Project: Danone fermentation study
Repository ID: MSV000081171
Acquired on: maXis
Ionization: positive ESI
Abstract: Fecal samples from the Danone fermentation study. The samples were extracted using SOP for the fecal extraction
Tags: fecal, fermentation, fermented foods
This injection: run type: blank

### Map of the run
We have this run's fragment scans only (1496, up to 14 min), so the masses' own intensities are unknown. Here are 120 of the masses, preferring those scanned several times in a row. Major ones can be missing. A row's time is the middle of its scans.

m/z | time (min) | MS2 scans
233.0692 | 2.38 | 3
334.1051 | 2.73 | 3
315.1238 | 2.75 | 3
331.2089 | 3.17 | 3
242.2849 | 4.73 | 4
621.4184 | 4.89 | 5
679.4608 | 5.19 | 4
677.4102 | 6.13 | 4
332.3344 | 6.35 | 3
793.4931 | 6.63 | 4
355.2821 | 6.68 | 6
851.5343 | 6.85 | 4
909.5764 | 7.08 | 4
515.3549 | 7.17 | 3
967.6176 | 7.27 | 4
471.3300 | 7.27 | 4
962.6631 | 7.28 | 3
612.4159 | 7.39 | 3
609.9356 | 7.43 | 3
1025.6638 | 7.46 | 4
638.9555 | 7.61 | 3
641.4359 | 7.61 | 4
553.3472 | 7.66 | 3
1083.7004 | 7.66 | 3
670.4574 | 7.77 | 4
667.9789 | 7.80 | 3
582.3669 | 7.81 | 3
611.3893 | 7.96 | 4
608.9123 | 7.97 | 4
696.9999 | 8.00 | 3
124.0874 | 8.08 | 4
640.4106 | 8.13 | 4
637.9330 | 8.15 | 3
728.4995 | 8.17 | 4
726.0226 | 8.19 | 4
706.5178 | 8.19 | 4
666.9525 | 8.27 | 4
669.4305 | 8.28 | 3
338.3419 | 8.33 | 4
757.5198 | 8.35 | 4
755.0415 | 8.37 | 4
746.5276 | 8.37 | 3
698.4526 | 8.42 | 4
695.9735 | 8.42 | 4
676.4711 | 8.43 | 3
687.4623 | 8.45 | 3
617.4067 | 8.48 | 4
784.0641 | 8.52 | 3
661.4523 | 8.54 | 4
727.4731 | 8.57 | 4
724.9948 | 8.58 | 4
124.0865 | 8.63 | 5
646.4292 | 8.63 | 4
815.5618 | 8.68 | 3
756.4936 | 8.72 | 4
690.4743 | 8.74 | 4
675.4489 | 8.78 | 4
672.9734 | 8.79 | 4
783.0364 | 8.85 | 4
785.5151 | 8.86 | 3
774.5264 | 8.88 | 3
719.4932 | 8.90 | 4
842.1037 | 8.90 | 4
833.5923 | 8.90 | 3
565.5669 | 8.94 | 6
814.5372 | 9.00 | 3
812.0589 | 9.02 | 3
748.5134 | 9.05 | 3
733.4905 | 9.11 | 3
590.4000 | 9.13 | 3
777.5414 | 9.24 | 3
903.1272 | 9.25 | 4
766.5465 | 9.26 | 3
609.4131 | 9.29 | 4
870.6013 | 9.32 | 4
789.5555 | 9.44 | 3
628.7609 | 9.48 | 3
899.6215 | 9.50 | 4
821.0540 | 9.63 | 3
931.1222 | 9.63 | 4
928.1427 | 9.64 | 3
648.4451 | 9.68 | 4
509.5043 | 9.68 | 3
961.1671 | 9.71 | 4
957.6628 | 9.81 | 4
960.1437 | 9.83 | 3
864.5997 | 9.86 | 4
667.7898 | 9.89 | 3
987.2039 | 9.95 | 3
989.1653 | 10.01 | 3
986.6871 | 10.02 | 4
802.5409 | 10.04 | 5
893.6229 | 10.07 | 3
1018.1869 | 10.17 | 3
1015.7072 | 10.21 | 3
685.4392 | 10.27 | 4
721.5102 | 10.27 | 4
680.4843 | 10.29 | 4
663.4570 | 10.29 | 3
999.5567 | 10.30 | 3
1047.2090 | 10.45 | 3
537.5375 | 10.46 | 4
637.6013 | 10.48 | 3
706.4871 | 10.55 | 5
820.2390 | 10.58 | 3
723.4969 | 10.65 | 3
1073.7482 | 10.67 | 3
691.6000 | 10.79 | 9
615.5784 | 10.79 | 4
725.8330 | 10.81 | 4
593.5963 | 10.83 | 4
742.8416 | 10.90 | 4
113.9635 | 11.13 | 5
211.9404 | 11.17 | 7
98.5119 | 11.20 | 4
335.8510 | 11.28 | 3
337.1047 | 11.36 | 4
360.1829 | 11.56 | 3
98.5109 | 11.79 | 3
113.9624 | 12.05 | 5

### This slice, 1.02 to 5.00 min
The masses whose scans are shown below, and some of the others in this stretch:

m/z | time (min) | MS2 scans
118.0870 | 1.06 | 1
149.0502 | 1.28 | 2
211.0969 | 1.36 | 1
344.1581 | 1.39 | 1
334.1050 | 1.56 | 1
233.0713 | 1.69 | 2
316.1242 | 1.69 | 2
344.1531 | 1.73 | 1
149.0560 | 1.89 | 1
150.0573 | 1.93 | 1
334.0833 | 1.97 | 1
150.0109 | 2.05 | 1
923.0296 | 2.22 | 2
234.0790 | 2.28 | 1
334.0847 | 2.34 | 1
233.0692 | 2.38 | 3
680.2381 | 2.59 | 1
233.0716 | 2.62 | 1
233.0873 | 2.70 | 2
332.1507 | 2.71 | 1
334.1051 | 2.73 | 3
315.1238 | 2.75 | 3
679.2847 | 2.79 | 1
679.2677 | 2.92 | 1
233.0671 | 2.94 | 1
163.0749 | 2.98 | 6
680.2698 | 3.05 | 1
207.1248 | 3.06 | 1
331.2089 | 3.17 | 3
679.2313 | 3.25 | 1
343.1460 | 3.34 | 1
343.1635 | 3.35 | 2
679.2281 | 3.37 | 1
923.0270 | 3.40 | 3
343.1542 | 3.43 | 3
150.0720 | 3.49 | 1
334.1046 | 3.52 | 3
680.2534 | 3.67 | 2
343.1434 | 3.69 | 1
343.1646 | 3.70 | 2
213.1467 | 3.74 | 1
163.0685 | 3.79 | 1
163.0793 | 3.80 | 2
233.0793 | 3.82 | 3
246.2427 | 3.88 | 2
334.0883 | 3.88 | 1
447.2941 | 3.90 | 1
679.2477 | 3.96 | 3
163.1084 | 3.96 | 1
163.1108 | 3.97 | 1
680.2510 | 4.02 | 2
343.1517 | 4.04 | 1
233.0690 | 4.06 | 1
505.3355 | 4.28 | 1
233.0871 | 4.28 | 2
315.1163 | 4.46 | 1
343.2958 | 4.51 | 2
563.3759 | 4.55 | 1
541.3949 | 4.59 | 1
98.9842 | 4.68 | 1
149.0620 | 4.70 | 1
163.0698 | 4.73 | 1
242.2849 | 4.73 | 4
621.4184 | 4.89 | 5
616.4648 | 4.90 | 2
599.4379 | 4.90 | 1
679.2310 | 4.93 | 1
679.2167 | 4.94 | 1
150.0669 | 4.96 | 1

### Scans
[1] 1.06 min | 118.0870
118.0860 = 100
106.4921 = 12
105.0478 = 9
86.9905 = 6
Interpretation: Ion formula probably C5H12NO2+. May be an in-source fragment.

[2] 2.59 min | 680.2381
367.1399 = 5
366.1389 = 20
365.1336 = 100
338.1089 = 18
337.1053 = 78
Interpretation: Unknown.

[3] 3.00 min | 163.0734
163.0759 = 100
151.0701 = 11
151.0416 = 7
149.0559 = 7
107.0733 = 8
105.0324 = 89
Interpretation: No annotation.

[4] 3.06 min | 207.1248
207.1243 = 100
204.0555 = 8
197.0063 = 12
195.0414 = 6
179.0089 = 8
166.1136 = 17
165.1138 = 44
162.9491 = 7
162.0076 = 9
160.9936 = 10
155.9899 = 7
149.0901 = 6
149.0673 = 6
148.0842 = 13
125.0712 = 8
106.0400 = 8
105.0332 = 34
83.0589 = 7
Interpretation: Ion formula probably C10H15N4O+. A better scan would help confirm this.

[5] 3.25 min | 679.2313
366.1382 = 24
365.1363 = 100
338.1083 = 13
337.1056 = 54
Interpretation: Ranked ion formulas (unconfirmed): C35H39N2O10S+, score 0.08.

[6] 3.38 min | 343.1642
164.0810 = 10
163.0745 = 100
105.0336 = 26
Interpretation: Ion formula probably C17H24N2NaO4+. A better scan would help confirm this. (p = 0.77).
Peak formulas, by exact mass: 163.0745 C10H11O2+ | 105.0336 C7H5O+

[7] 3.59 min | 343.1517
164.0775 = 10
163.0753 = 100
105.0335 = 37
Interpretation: Likely Di(propylene glycol) dibenzoate, CC(COCC(C)OC(=O)c1ccccc1)OC(=O)c1ccccc1 or a close isomer (C20H22O5, [M+H]+). (p = 0.82). Likely class: Benzene and substituted derivatives.
Ranked candidates for C20H22O5 [M+H]+: Di(propylene glycol) dibenzoate, CC(COCC(C)OC(=O)c1ccccc1)OC(=O)c1ccccc1: 34% | 2-(2-benzoyloxypropoxy)propyl benzoate, CC(COC(=O)c1ccccc1)OCC(C)OC(=O)c1ccccc1: 11% | 3-(3-benzoyloxypropoxy)propyl benzoate, O=C(OCCCOCCCOC(=O)c1ccccc1)c1ccccc1: 10% | 2-(1-benzoyloxypropan-2-yloxy)propyl benzoate, CC(COC(=O)c1ccccc1)OC(C)COC(=O)c1ccccc1: 9% | something else: 36%
Peak formulas, by exact mass: 163.0753 C10H11O2+ | 105.0335 C7H5O+

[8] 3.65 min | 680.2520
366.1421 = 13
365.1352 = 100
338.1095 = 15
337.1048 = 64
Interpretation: Ranked ion formulas (unconfirmed): C25H47NO18P+, score 0.20; C30H43NNaO15+, score 0.11.

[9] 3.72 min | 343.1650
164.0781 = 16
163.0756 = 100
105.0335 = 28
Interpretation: Ranked ion formulas (unconfirmed): C19H23N2O4+, score 0.70. The first would be C19H22N2O4 as [M+H]+. Under C19H23N2O4+: fragment formulas: 163.0756 C10H11O2+, 105.0335 C7H5O+.

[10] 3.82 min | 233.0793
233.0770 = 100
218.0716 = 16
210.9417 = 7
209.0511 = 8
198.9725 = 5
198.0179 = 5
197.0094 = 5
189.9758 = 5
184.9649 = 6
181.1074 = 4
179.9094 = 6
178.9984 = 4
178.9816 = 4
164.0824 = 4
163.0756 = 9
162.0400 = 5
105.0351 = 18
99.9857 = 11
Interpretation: The ion is C11H14NaO4+. This ion alone may not settle the call.

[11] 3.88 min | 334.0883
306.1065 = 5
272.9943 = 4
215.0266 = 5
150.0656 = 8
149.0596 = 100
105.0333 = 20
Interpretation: Ranked ion formulas (unconfirmed): C11H16N3O9+, score 0.18.

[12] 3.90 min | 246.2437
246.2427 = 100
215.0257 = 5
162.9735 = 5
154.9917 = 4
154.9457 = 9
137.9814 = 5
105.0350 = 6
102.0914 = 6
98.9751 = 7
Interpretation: The ion is C14H32NO2+. A better scan would help confirm this.

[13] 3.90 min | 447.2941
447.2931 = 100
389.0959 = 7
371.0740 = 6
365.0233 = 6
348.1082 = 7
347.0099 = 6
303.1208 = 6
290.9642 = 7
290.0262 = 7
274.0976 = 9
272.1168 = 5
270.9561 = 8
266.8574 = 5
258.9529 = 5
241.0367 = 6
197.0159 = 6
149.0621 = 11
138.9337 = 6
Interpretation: Ion formula probably C21H44NaO8+. This ion alone may not settle the call.

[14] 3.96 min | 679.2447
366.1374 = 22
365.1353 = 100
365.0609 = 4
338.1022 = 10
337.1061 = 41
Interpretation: Not annotated.

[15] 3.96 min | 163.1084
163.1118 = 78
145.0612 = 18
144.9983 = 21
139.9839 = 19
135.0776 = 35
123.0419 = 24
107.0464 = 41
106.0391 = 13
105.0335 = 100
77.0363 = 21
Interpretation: Neutral losses: C2H4 to 135.0776, C4H8 to 107.0464.

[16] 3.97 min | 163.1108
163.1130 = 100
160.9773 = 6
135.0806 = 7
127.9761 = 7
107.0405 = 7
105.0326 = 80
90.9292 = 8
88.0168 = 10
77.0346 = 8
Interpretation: The ion is C11H15O+. A better scan would help confirm this. (p = 0.95).
Peak formulas, by exact mass: 163.1130 C11H15O+ precursor | 135.0806 C9H11O+ (C2H4 lost) | 105.0326 C7H5O+ (C4H10 lost)

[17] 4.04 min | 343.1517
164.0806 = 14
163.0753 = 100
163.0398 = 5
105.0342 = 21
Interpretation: [M+H]+ of C20H22O5; a weak lead is Di(propylene glycol) dibenzoate, CC(COCC(C)OC(=O)c1ccccc1)OC(=O)c1ccccc1 or something close to it. A better scan would help confirm this. (p = 0.63).
Ranked candidates for C20H22O5 [M+H]+: Di(propylene glycol) dibenzoate, CC(COCC(C)OC(=O)c1ccccc1)OC(=O)c1ccccc1: 32% | 3-(3-benzoyloxypropoxy)propyl benzoate, O=C(OCCCOCCCOC(=O)c1ccccc1)c1ccccc1: 3% | something else: 65%
Peak formulas, by exact mass: 163.0753 C10H11O2+ | 105.0342 C7H5O+

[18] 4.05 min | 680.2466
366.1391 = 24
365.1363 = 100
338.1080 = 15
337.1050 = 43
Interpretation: Ranked ion formulas (unconfirmed): C37H39NNaO10+, score 0.10.

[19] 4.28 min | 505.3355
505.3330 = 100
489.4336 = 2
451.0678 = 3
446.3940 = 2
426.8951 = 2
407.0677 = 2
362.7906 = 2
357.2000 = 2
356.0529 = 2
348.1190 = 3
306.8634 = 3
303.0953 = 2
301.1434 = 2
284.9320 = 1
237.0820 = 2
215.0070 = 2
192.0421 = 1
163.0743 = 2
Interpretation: Ion formula probably C24H50NaO9+. This ion alone may not settle the call.

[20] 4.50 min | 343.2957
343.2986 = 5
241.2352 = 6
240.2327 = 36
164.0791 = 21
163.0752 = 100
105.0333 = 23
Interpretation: Ion formula probably C19H39N2O3+. A better scan would help confirm this. (p = 0.87).
Peak formulas, by exact mass: 343.2986 C19H39N2O3+ precursor | 240.2327 C15H30NO+ | 163.0752 C10H11O2+ | 105.0333 C7H5O+

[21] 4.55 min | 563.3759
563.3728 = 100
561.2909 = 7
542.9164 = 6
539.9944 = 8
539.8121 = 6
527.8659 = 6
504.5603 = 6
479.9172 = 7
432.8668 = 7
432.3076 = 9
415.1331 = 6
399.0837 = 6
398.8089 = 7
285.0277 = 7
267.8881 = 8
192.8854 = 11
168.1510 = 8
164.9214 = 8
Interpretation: Ion formula probably C27H56NaO10+. This ion alone may not settle the call.

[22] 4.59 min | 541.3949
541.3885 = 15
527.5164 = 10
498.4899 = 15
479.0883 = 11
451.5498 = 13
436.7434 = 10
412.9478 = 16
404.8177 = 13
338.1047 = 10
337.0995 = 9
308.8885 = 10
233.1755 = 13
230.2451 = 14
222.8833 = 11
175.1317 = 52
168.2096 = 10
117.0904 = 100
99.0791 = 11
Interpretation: [M+H]+ of C27H56O10, probably PPG (9), CC(O)COC(C)COC(C)COC(C)COC(C)COC(C)COC(C)COC(C)COC(C)CO. (p = 0.85). Likely class: Organooxygen compounds.
Ranked candidates for C27H56O10 [M+H]+: PPG (9), CC(O)COC(C)COC(C)COC(C)COC(C)COC(C)COC(C)COC(C)COC(C)CO: 85% | something else: 15%
Peak formulas, by exact mass: 541.3885 C27H57O10+ precursor | 233.1755 C12H25O4+ | 175.1317 C9H19O3+ | 117.0904 C6H13O2+

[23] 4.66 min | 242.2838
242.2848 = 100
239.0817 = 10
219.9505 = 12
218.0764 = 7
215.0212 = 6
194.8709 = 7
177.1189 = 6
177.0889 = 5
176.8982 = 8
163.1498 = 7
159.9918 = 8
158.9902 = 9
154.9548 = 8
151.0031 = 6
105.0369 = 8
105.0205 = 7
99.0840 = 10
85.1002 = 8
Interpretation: Ion formula probably C16H36N+.

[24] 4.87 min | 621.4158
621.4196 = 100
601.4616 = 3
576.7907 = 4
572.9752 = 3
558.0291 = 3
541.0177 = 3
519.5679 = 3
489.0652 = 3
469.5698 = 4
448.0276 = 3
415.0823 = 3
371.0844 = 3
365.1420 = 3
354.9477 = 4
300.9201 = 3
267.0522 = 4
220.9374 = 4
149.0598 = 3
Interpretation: Ion formula probably C30H62NaO11+. This ion alone may not settle the call.

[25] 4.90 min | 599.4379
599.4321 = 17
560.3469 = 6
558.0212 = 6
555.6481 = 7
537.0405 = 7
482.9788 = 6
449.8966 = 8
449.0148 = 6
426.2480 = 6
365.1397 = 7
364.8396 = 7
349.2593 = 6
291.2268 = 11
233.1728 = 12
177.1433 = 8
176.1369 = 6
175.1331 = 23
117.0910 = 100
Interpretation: Tentatively PPG (10), CC(O)COC(C)COC(C)COC(C)COC(C)COC(C)COC(C)COC(C)COC(C)COC(C)CO (C30H62O11, [M+H]+). (p = 0.57). Likely class: Organooxygen compounds.
Ranked candidates for C30H62O11 [M+H]+: PPG (10), CC(O)COC(C)COC(C)COC(C)COC(C)COC(C)COC(C)COC(C)COC(C)COC(C)CO: 57% | CC(O)COC(C)COC(C)COC(C)COC(C)COCC(C)OCC(C)OCC(C)OCC(C)OCC(C)O: 17% | something else: 26%
Peak formulas, by exact mass: 599.4321 C30H63O11+ precursor | 349.2593 C18H37O6+ | 175.1331 C9H19O3+ | 117.0910 C6H13O2+

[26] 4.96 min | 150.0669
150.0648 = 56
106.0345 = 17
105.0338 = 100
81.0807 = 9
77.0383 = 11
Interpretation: Ion formula probably C7H8N3O+. A better scan would help confirm this.

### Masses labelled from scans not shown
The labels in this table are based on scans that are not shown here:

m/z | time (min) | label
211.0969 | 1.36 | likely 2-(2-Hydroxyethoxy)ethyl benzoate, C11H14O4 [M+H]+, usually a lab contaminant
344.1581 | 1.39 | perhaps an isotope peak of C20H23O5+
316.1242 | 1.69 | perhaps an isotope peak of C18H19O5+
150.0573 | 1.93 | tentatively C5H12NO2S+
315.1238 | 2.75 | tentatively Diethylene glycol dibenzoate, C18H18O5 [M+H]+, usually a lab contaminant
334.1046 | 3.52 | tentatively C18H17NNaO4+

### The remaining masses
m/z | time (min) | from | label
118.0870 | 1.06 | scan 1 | tentatively C5H12NO2+
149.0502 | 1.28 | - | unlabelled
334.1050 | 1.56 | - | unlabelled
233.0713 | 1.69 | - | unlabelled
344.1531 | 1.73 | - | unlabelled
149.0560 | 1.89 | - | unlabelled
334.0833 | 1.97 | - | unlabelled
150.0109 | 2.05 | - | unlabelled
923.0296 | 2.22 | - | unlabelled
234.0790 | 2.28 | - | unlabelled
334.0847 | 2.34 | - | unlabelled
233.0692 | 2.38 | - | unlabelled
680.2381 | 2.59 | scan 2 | unlabelled
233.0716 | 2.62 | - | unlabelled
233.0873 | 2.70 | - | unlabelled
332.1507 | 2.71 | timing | probably [M+NH4]+ of the molecule that gives 315.1238 (tentatively Diethylene glycol dibenzoate), usually a lab contaminant
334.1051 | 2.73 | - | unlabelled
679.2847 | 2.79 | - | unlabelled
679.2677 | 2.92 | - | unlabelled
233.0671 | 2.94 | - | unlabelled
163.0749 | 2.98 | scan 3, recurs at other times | unlabelled (perhaps background, or a peak's tail)
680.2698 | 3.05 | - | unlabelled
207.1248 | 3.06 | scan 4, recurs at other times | tentatively C10H15N4O+ (perhaps background, or a peak's tail)
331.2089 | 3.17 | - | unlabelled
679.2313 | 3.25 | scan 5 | unlabelled
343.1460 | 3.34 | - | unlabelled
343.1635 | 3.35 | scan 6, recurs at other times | tentatively C17H24N2NaO4+ (perhaps background, or a peak's tail)
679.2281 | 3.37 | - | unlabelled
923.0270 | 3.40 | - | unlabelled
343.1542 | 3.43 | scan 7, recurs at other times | likely Di(propylene glycol) dibenzoate or an isomer, C20H22O5 [M+H]+, usually a lab contaminant (perhaps background, or a peak's tail)
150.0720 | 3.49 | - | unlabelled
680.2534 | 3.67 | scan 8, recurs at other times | unlabelled (perhaps background, or a peak's tail)
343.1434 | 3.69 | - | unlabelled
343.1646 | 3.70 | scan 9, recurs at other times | unlabelled (perhaps background, or a peak's tail)
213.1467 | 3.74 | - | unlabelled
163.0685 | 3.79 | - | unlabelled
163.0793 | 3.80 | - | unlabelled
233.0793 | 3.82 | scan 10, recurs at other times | probably C11H14NaO4+ (perhaps background, or a peak's tail)
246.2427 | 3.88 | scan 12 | probably C14H32NO2+
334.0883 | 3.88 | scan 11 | unlabelled
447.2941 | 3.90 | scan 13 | tentatively C21H44NaO8+
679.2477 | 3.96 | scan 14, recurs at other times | unlabelled (perhaps background, or a peak's tail)
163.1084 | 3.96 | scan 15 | unlabelled
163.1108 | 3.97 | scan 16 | probably C11H15O+
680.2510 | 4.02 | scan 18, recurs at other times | unlabelled (perhaps background, or a peak's tail)
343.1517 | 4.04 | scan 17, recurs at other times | tentatively Di(propylene glycol) dibenzoate or an isomer, C20H22O5 [M+H]+, usually a lab contaminant (perhaps background, or a peak's tail)
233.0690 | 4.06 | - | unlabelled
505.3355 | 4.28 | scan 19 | tentatively C24H50NaO9+
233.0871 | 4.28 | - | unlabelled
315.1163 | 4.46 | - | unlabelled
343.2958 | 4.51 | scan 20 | tentatively C19H39N2O3+
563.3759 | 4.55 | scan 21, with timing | probably [M+Na]+ of the molecule that gives 541.3949 (likely PPG (9)), usually a lab contaminant
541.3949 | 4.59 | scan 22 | likely PPG (9), C27H56O10 [M+H]+, usually a lab contaminant
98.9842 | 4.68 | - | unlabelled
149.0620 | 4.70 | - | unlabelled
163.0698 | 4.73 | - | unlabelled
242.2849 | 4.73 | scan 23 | tentatively C16H36N+
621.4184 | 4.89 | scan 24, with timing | probably [M+Na]+ of the molecule that gives 599.4379 (tentatively PPG (10)), usually a lab contaminant
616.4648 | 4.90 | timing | probably [M+NH4]+ of the molecule that gives 599.4379 (tentatively PPG (10)), usually a lab contaminant
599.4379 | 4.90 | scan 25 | tentatively PPG (10), C30H62O11 [M+H]+, usually a lab contaminant
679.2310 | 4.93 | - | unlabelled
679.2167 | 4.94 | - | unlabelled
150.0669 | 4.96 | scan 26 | tentatively C7H8N3O+

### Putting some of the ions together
- At 2.75 min, 2 masses probably come from one molecule, tentatively Diethylene glycol dibenzoate (C18H18O5), usually a lab contaminant: 315.1238 [M+H]+ and 332.1507 [M+NH4]+.
- At 4.59 min, 2 masses probably come from one molecule, likely PPG (9) (C27H56O10), usually a lab contaminant: 541.3949 [M+H]+ and 563.3759 [M+Na]+.
- At 4.90 min, 3 masses probably come from one molecule, tentatively PPG (10) (C30H62O11), usually a lab contaminant: 599.4379 [M+H]+, 621.4184 [M+Na]+ and 616.4648 [M+NH4]+.